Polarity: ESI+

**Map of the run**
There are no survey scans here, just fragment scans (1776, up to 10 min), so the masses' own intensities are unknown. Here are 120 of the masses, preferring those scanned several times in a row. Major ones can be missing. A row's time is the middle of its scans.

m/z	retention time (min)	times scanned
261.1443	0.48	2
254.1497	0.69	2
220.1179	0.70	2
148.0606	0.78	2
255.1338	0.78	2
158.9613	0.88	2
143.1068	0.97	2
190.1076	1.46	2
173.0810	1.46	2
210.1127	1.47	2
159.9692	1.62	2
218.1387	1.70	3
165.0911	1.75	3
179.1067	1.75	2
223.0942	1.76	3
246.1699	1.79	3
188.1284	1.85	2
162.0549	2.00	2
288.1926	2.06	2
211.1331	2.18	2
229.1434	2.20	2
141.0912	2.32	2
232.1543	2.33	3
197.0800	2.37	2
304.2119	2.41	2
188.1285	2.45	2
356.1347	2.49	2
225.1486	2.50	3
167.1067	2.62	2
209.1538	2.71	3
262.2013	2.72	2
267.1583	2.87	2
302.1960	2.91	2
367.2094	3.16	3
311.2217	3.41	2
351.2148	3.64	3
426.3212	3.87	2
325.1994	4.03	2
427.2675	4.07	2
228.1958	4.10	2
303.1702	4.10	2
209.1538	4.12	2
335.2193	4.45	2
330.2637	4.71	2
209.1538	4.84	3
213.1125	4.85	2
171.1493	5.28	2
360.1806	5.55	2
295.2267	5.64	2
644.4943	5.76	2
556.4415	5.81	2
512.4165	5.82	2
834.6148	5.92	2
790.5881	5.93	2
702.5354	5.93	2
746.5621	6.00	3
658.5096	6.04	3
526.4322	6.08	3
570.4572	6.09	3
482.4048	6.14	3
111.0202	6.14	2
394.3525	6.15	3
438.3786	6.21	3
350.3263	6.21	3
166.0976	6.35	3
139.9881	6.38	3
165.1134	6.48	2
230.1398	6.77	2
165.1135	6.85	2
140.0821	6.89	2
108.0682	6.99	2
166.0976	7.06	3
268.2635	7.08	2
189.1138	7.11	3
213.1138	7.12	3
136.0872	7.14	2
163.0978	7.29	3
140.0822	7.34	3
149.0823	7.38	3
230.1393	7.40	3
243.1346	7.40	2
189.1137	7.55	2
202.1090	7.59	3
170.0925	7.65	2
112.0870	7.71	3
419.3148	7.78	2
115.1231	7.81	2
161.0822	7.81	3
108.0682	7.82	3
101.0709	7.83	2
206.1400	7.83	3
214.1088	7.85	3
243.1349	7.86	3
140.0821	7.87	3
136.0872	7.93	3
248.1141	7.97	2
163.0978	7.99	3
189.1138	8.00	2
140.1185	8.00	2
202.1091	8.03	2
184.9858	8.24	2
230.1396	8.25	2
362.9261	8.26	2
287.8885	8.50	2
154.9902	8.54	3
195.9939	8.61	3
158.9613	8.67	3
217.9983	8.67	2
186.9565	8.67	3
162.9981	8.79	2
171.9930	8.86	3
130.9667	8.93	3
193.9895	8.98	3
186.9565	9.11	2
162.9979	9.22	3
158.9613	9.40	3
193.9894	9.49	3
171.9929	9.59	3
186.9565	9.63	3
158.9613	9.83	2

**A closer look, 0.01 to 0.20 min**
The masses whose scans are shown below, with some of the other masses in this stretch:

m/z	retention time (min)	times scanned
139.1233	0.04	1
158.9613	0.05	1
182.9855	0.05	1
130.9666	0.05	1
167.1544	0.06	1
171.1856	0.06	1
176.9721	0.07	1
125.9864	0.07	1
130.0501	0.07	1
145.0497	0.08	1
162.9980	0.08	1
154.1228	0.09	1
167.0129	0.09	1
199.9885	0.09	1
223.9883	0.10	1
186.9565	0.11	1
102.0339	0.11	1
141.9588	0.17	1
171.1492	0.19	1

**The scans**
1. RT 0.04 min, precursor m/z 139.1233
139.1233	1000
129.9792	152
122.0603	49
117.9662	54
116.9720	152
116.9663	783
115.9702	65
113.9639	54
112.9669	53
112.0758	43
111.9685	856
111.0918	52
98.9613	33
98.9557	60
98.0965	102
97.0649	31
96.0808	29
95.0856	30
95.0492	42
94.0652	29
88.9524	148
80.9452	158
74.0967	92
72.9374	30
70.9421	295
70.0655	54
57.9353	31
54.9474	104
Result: Ion formula probably C8H15N2+. This spectrum alone may not be enough to confirm it. Some main peaks are unassigned, so the spectrum may be mixed.

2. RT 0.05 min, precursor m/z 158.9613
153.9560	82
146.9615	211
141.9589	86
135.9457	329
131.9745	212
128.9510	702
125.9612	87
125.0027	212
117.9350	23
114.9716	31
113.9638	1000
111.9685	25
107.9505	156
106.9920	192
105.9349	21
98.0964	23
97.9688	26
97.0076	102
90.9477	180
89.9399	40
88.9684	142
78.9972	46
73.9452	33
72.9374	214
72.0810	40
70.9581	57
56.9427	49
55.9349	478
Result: Reads as salt cluster ion.

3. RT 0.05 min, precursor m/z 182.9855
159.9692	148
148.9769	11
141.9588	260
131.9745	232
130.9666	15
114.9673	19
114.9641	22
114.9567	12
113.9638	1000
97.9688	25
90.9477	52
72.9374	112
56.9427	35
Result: Reads as inorganic or metal-containing ion.

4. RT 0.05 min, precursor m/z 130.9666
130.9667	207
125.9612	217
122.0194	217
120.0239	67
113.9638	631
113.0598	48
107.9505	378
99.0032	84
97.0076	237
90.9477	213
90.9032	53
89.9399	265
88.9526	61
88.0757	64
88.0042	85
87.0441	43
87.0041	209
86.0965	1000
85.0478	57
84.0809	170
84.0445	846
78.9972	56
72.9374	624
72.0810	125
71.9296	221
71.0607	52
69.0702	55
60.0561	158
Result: Reads as iron adduct ion (FeC2H5NO2+).

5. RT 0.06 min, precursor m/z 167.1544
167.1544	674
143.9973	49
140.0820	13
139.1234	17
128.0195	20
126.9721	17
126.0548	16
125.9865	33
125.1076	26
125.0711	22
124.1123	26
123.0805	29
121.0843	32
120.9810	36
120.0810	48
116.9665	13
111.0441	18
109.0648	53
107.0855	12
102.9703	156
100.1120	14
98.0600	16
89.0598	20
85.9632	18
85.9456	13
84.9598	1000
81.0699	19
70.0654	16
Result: Ion formula probably C10H19N2+. This spectrum alone may not be enough to confirm it. Some main peaks are unassigned, so the spectrum may be mixed.

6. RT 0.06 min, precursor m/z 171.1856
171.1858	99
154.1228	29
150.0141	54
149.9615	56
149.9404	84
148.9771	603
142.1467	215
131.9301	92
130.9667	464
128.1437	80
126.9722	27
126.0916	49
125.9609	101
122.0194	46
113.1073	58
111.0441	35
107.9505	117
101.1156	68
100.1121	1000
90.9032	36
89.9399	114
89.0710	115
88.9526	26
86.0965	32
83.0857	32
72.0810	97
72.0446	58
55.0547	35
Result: Ion formula C10H23N2+; adduct and structure open. A better scan would help confirm this. Some main peaks are unassigned, so the spectrum may be mixed.

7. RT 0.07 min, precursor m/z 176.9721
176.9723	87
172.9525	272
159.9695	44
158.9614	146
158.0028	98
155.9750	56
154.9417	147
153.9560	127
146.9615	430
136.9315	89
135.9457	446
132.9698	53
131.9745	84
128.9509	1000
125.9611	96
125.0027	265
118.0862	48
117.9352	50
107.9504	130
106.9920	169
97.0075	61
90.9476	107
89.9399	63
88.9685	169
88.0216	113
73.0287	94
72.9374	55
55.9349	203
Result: Reads as inorganic or metal-containing ion.

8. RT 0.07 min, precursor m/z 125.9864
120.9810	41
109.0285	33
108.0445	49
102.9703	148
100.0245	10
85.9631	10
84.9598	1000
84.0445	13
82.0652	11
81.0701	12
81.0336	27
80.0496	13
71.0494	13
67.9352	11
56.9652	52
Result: Reads as calcium adduct ion (CaC3H4NO2+).

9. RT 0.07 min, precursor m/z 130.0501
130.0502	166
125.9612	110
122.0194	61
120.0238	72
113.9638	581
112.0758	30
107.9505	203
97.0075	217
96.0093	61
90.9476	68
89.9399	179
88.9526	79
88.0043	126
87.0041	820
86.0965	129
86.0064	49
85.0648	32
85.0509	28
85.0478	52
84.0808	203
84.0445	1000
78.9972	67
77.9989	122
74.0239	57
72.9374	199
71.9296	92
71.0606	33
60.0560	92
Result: C5H8NO3+; most likely C5H7NO3 as [M+H]+. No structure assigned. Some main peaks are unassigned, so the spectrum may be mixed.

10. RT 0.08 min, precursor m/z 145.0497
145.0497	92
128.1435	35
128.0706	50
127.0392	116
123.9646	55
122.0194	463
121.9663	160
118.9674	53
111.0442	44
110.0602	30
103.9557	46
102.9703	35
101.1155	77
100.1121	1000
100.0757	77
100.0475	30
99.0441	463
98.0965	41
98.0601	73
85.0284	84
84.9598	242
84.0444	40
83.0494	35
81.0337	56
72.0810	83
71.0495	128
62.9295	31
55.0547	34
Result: Ion formula C6H9O4+; adduct and structure open. Some main peaks are unassigned, so the spectrum may be mixed.

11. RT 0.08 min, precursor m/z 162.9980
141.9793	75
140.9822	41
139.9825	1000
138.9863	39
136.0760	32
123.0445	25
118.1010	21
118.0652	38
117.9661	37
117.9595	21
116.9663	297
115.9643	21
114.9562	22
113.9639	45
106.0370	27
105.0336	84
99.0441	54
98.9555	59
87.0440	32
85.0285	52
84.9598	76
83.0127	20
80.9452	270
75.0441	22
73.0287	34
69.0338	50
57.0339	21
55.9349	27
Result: Reads as inorganic or metal-containing ion.

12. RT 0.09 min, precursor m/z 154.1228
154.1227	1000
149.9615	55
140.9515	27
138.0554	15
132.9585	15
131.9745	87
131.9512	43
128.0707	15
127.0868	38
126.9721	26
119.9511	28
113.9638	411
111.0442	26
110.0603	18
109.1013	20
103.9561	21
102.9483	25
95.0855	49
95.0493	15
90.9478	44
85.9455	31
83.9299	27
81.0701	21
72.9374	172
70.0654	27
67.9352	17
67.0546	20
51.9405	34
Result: Ion formula probably C9H16NO+. A better scan would help confirm this.

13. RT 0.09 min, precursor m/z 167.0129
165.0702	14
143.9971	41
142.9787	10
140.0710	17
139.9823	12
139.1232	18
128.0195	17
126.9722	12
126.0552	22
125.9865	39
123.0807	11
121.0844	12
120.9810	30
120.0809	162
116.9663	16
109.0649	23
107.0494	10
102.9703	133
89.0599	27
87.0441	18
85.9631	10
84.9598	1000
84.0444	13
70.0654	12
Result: Reads as inorganic or metal-containing ion.

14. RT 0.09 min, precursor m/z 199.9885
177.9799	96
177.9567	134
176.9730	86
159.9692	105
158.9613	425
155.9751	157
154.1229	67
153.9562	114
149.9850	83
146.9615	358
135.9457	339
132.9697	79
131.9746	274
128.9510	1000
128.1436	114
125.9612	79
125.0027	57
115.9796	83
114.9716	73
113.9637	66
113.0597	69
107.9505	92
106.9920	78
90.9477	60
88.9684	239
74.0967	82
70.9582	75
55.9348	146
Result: Reads as inorganic or metal-containing ion.

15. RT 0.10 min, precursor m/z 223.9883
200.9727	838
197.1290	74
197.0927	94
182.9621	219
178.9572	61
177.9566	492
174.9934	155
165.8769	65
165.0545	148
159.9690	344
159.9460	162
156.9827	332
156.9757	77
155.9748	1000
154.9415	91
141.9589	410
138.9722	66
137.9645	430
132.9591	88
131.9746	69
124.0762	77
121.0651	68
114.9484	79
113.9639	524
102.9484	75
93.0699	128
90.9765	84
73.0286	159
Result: Reads as inorganic or metal-containing ion.

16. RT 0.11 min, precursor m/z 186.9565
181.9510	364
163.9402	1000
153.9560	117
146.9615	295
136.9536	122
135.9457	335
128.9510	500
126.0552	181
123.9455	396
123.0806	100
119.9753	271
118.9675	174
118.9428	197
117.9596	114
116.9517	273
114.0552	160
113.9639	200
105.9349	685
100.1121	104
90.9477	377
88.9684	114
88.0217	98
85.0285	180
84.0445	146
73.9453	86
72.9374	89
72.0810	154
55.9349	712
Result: Reads as inorganic or metal-containing ion.

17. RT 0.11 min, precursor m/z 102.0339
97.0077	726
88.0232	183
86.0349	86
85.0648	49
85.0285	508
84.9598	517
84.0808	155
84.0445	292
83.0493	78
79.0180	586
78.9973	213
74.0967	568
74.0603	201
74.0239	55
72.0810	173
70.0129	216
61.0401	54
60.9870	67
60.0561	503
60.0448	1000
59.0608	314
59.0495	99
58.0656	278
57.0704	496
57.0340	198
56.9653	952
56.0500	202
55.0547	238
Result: No confident formula. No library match.

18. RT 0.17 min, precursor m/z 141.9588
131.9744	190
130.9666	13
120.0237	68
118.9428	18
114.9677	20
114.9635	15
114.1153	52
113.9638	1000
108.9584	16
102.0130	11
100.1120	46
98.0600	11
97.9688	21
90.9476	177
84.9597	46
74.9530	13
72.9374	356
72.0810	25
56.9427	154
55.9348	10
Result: Reads as inorganic or metal-containing ion.

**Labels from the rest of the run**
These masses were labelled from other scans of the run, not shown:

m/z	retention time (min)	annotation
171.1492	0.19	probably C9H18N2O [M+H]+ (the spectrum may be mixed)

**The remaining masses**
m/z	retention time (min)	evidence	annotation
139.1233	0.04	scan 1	tentatively C8H15N2+ (the spectrum may be mixed)
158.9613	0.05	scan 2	probably a salt cluster ion
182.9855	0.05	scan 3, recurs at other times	probably an inorganic or metal-containing ion (perhaps background, or a peak's tail)
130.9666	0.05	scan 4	probably an iron adduct ion
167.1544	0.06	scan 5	tentatively C10H19N2+ (the spectrum may be mixed)
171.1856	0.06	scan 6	probably C10H23N2+ (the spectrum may be mixed)
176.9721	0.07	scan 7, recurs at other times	probably an inorganic or metal-containing ion (perhaps background, or a peak's tail)
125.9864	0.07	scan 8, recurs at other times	probably a calcium adduct ion (perhaps background, or a peak's tail)
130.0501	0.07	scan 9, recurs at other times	probably C5H7NO3 [M+H]+ (the spectrum may be mixed) (perhaps background, or a peak's tail)
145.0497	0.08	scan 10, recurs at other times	probably C6H9O4+ (the spectrum may be mixed) (perhaps background, or a peak's tail)
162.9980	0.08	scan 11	probably an inorganic or metal-containing ion
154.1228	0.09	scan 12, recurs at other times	tentatively C9H16NO+ (perhaps background, or a peak's tail)
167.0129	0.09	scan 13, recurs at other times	probably an inorganic or metal-containing ion (perhaps background, or a peak's tail)
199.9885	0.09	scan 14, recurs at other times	probably an inorganic or metal-containing ion (perhaps background, or a peak's tail)
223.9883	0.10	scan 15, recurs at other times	probably an inorganic or metal-containing ion (perhaps background, or a peak's tail)
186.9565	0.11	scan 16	probably an inorganic or metal-containing ion
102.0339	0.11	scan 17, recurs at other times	unknown (perhaps background, or a peak's tail)
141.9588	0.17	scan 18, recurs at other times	probably an inorganic or metal-containing ion (perhaps background, or a peak's tail)